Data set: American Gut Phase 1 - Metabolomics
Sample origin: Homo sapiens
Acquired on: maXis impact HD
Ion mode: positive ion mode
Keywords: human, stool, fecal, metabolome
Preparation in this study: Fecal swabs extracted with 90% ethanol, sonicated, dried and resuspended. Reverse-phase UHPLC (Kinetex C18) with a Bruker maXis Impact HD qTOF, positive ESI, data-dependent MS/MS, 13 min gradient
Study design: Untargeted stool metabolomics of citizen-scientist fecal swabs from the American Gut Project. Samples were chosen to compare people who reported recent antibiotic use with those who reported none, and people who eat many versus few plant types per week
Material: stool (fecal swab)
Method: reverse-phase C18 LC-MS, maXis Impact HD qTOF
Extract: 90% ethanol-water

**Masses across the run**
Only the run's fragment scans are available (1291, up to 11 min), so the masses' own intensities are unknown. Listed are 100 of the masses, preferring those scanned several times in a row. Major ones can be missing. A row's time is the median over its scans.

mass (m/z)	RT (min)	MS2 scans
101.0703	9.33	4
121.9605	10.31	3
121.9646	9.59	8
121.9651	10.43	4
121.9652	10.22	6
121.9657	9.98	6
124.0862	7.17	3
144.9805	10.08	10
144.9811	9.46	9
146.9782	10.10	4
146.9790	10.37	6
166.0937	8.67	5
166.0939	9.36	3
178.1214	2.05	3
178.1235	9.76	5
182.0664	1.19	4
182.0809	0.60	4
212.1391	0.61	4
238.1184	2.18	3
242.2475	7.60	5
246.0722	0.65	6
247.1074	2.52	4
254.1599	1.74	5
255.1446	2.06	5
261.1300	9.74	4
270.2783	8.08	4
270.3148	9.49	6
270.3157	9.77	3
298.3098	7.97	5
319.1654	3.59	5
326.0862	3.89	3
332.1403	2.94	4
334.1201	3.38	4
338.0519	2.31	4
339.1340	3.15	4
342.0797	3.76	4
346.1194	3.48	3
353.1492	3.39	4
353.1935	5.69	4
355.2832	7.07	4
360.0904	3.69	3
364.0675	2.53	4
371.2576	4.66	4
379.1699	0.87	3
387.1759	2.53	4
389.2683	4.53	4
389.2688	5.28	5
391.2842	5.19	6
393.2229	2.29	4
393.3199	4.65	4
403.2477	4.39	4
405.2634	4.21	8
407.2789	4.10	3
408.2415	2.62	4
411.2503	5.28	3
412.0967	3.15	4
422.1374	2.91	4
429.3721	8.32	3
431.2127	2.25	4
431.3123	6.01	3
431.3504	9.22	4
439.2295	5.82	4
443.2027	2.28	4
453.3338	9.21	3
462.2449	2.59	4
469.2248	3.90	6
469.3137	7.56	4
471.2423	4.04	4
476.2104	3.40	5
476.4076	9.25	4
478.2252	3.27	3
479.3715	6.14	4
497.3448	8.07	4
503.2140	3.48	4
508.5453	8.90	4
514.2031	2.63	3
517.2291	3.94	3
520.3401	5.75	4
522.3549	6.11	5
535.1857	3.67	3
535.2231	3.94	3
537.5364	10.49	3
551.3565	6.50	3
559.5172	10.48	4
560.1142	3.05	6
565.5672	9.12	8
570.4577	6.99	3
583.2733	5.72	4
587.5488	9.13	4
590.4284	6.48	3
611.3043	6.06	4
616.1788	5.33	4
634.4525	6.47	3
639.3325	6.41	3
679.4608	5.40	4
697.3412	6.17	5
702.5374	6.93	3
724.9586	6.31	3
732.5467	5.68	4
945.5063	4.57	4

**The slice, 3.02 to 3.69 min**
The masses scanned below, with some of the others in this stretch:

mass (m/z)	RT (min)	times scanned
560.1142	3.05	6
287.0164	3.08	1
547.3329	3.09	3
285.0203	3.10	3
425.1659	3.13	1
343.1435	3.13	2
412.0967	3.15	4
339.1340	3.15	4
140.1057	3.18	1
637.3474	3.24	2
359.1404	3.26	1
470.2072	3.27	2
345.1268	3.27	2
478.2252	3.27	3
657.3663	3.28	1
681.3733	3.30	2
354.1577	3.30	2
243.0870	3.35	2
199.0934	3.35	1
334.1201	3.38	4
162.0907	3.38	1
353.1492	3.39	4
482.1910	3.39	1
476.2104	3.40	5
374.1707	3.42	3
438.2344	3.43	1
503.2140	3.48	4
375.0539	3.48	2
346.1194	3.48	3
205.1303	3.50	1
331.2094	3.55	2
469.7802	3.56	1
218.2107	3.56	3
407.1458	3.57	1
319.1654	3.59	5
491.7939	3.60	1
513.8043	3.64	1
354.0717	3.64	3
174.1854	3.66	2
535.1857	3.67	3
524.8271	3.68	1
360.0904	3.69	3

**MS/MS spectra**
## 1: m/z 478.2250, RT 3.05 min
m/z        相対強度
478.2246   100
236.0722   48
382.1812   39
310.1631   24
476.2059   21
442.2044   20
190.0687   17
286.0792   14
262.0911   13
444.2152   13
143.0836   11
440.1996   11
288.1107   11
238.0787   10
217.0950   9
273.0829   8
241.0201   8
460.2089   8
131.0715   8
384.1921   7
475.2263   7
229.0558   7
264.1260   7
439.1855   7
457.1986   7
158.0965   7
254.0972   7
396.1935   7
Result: Precursor loses 2 H2O to 442.2044. Small ions: 158.0965 C11H12N+.

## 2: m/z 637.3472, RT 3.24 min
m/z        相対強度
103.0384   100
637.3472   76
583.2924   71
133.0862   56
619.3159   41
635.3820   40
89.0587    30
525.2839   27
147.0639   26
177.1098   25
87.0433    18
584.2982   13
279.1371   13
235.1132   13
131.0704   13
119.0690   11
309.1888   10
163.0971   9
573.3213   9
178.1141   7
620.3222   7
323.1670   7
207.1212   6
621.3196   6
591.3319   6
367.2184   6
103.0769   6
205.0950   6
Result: Small ions: 133.0862 C6H13O3+, 131.0704 C6H11O3+, 103.0384 C4H7O3+, 89.0587 C4H9O2+, 87.0433 C4H7O2+.

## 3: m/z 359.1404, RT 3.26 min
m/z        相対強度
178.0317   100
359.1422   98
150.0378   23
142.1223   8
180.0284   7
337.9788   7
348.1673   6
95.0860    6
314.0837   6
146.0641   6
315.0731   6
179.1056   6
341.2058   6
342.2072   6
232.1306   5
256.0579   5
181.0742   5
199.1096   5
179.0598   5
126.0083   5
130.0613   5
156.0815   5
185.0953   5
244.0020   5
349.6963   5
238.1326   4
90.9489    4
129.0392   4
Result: C19H23N2O3S+; most likely C19H22N2O3S as [M+H]+. No structure assigned. A better scan would help confirm this.
Peaks:
95.0860 C7H11+
142.1223 C8H16NO+
150.0378 C8H8NS+
178.0317 C9H8NOS+
179.0598 C12H7N2+
179.1056 C11H15O2+
185.0953 C13H13O+
314.0837 C17H16NO3S+ loss of C2H7N
359.1422 C19H23N2O3S+ precursor
Chance of each structure for C19H22N2O3S [M+H]+:
CNCCN1C(=O)C(O)C(c2ccc(OC)cc2)Sc2ccccc21 0.15
Deacetyl-O-demethyldiltiazem, CN(C)CCN1C(=O)C(O)C(c2ccc(O)cc2)Sc2ccccc21 0.10
something else 0.75

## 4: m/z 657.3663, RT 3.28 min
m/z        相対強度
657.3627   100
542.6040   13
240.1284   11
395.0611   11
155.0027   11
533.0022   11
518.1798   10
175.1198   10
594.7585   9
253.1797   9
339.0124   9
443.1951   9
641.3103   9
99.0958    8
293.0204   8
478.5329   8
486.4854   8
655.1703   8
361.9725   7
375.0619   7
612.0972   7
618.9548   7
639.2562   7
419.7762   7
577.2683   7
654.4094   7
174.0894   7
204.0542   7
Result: Tentative composition C28H58NaO15+. This ion alone may not settle the call.

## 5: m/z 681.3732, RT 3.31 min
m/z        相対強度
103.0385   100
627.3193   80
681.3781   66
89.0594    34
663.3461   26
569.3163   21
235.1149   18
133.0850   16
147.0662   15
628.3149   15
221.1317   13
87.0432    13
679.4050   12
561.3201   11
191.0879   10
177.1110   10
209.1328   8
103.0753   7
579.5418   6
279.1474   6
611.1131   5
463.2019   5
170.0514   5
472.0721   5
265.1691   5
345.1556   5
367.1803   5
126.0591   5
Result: Small ions: 103.0385 C4H7O3+, 89.0594 C4H9O2+, 87.0432 C4H7O2+.

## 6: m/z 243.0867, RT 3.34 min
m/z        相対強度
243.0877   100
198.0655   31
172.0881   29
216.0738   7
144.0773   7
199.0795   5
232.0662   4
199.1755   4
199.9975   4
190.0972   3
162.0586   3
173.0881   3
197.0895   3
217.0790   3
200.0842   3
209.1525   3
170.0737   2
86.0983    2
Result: The ion is C12H11N4O2+. A better scan would help confirm this.

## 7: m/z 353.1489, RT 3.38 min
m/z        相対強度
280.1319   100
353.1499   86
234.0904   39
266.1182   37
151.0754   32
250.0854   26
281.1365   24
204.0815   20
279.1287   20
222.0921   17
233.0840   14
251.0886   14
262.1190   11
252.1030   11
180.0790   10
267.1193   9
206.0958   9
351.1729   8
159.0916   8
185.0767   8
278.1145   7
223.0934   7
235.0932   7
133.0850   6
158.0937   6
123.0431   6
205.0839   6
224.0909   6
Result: [M+H]+ of C20H20N2O4, probably CCOc1cc(C2NC(C(=O)O)Cc3c2[nH]c2ccccc32)ccc1O. Likely class: Harmala alkaloids.
Peaks:
123.0431 C7H7O2+
151.0754 C9H11O2+
159.0916 C10H11N2+ tryptophan immonium
204.0815 C15H10N+
206.0958 C15H12N+
222.0921 C15H12NO+
224.0909 C11H14NO4+
233.0840 C16H11NO+•
234.0904 C16H12NO+
250.0854 C16H12NO2+
252.1030 C16H14NO2+
262.1190 C15H18O4+•
266.1182 C17H16NO2+ loss of C3H5NO2
280.1319 C18H18NO2+ loss of C2H3NO2
353.1499 C20H21N2O4+ precursor
Chance of each structure for C20H20N2O4 [M+H]+:
CCOc1cc(C2NC(C(=O)O)Cc3c2[nH]c2ccccc32)ccc1O 0.72
CCOc1ccc(C2NC(C(=O)O)Cc3c2[nH]c2ccccc32)cc1O 0.06
something else 0.22

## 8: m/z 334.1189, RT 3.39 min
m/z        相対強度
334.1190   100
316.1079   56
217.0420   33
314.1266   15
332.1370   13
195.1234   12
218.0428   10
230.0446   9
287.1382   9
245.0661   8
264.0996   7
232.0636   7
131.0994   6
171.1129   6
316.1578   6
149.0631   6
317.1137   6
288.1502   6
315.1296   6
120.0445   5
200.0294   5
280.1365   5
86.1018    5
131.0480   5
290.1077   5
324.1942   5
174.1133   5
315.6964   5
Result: Tentative composition C16H17FN3O4+. A better scan would help confirm this.

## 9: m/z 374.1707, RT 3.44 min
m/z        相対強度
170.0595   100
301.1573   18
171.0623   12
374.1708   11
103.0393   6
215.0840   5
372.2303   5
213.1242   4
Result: Tentative composition C19H24N3O5+.
Peaks:
103.0393 C4H7O3+
170.0595 C11H8NO+
213.1242 C10H17N2O3+
215.0840 C17H11+
374.1708 C19H24N3O5+ precursor

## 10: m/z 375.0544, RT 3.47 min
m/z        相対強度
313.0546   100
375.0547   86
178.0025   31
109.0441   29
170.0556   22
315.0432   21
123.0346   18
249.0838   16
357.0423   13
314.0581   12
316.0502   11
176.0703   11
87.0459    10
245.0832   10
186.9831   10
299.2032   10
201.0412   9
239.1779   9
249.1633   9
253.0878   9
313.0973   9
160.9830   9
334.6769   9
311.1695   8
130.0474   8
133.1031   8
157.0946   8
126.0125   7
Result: Tentative composition C18H13ClFN2O4+.
Peaks:
109.0441 C7H6F+
123.0346 C6H4FN2+
186.9831 C7H3ClFNO2+•
313.0546 C17H11ClFN2O+ loss of CH2O3
315.0432 C17H11ClFNO2+•
316.0502 C17H13ClO4+•
357.0423 C18H11ClFN2O3+ loss of H2O
375.0547 C18H13ClFN2O4+ precursor
Chance of each structure for C18H12ClFN2O4 [M+H]+:
O=C(c1ccccc1F)c1cc(Cl)ccc1-n1c(C(=O)O)cnc1CO (in silico) 0.11
Cc1cc(-c2ccc(F)cc2Cl)c(C(=O)O)c(-c2ncc[nH]2)c1C(=O)O 0.04
something else 0.85

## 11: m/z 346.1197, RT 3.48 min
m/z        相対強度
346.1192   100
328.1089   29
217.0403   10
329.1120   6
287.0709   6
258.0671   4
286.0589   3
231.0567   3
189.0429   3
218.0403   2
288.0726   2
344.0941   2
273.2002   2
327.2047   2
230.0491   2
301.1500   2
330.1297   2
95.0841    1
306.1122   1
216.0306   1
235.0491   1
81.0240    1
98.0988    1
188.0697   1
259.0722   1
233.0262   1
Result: Tentatively 3-oxociprofloxacin, O=C1CN(c2cc3c(cc2F)c(=O)c(C(=O)O)cn3C2CC2)CCN1 (C17H16FN3O4, [M+H]+).
Peaks:
188.0697 C11H10NO2+
231.0567 C12H8FN2O2+
287.0709 C16H12FO4+ loss of CH5N3
306.1122 C16H17FNO4+ loss of CN2
328.1089 C17H15FN3O3+ loss of H2O
346.1192 C17H17FN3O4+ precursor
Chance of each structure for C17H16FN3O4 [M+H]+:
3-oxociprofloxacin, O=C1CN(c2cc3c(cc2F)c(=O)c(C(=O)O)cn3C2CC2)CCN1 0.68
something else 0.32

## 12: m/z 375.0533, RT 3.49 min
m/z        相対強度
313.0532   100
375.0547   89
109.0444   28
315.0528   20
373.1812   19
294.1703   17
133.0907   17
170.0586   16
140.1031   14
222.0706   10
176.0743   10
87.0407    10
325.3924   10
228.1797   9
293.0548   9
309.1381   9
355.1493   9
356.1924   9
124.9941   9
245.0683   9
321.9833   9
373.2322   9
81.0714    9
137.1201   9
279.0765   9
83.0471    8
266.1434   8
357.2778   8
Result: Tentative composition C18H13ClFN2O4+.
Peaks:
109.0444 C7H6F+
176.0743 C10H9FN2+•
222.0706 C15H9FN+
293.0548 C16H9N2O4+ loss of C2H4ClF
313.0532 C17H11ClFN2O+ loss of CH2O3
375.0547 C18H13ClFN2O4+ precursor
Chance of each structure for C18H12ClFN2O4 [M+H]+:
O=C(c1ccccc1F)c1cc(Cl)ccc1-n1c(C(=O)O)cnc1CO (in silico) 0.11
something else 0.89

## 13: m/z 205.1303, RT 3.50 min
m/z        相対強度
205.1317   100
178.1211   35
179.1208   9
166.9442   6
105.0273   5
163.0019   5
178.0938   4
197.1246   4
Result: Tentative composition C10H18N2NaO+. A better scan would help confirm this.

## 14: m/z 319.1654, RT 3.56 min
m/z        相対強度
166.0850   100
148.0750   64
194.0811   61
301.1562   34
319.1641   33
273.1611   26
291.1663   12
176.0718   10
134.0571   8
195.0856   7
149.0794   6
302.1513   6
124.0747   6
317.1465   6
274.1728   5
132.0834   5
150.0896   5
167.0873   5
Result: Tentative composition C17H23N2O4+. A better scan would help confirm this.
Peaks:
124.0747 C7H10NO+
148.0750 C9H10NO+
166.0850 C9H12NO2+
194.0811 C10H12NO3+
319.1641 C17H23N2O4+ precursor

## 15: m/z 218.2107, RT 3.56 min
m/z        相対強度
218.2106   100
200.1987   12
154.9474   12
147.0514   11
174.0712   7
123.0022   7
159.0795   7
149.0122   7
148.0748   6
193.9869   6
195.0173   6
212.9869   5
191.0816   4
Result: Tentative composition C12H28NO2+. A better scan would help confirm this.

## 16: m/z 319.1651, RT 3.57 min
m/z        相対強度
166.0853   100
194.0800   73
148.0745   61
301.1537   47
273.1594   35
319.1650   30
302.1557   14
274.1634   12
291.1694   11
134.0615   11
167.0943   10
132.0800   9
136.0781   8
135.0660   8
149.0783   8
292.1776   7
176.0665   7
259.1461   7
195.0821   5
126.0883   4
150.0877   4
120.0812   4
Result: C17H23N2O4+; most likely C17H22N2O4 as [M+H]+. No structure assigned.
Peaks:
120.0812 C8H10N+
132.0800 C9H10N+
148.0745 C9H10NO+
166.0853 C9H12NO2+
194.0800 C10H12NO3+
273.1594 C16H21N2O2+ loss of CH2O2
291.1694 C16H23N2O3+ loss of CO
301.1537 C17H21N2O3+ loss of H2O
319.1650 C17H23N2O4+ precursor

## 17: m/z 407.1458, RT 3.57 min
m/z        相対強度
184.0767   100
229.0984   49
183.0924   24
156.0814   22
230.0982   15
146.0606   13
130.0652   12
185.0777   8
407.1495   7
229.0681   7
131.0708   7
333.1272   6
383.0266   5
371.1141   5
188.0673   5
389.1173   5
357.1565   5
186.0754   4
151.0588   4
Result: Small ions: 156.0814 C11H10N+, 131.0708 C6H11O3+, 130.0652 C9H8N+.

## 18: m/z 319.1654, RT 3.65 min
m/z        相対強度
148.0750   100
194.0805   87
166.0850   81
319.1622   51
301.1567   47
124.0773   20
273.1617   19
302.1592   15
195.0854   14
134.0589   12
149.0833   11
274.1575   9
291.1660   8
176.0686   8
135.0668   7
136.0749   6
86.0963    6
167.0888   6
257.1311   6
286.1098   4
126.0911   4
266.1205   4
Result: Formula candidates: C17H23N2O4+ 0.90. The first would be C17H22N2O4 as [M+H]+. If C17H23N2O4+: fragment formulas: 194.0805 C10H12NO3+, 166.0850 C9H12NO2+, 148.0750 C9H10NO+, 136.0749 C8H10NO+, 134.0589 C8H8NO+, 126.0911 C7H12NO+, 86.0963 C5H12N+.

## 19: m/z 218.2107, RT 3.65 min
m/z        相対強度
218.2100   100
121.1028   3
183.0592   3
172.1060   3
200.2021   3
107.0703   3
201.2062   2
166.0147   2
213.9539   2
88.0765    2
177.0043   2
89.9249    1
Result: Tentative composition C12H28NO2+. A better scan would help confirm this.

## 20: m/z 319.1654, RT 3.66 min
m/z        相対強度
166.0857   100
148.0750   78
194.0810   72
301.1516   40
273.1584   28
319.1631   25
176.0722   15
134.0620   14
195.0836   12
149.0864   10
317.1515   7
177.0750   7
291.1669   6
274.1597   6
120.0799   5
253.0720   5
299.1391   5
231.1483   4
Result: C17H23N2O4+; most likely C17H22N2O4 as [M+H]+. No structure assigned.
Peaks:
120.0799 C8H10N+
148.0750 C9H10NO+
166.0857 C9H12NO2+
194.0810 C10H12NO3+
231.1483 C14H19N2O+ loss of C3H4O3
273.1584 C16H21N2O2+ loss of CH2O2
319.1631 C17H23N2O4+ precursor

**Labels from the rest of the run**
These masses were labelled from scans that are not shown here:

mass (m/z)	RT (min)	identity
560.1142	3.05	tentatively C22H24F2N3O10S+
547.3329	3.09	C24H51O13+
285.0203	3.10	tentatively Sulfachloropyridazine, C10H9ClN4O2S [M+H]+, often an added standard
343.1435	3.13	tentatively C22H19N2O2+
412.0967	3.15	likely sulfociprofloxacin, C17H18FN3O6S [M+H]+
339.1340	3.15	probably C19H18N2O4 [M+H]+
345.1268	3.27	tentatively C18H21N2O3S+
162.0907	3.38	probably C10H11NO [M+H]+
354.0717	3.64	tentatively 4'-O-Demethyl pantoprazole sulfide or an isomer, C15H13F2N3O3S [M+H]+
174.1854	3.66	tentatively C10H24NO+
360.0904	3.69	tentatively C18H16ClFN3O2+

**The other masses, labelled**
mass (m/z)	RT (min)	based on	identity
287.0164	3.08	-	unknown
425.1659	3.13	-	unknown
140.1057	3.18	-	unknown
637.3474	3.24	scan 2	unknown
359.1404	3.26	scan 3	probably C19H22N2O3S [M+H]+
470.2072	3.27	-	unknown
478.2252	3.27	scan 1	unknown
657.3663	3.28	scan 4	tentatively C28H58NaO15+
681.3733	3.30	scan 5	unknown
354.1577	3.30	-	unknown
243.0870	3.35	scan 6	probably C12H11N4O2+
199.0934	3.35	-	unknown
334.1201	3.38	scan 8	tentatively C16H17FN3O4+
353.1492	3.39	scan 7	likely CCOc1cc(C2NC(C(=O)O)Cc3c2[nH]c2ccccc32)ccc1O, C20H20N2O4 [M+H]+
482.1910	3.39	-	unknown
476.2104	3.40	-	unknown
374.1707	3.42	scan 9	tentatively C19H24N3O5+
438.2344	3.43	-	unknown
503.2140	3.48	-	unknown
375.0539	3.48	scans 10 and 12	tentatively C18H13ClFN2O4+
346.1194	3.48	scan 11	tentatively 3-oxociprofloxacin, C17H16FN3O4 [M+H]+
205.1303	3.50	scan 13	tentatively C10H18N2NaO+
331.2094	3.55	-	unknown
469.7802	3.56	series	likely a PEG-type polymer or detergent, in a series 44.026 Da apart in neutral mass
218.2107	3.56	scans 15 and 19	tentatively C12H28NO2+
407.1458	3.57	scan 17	unknown
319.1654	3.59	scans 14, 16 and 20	probably C17H22N2O4 [M+H]+
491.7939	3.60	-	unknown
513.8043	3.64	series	likely a PEG-type polymer or detergent, in a series 44.026 Da apart in neutral mass
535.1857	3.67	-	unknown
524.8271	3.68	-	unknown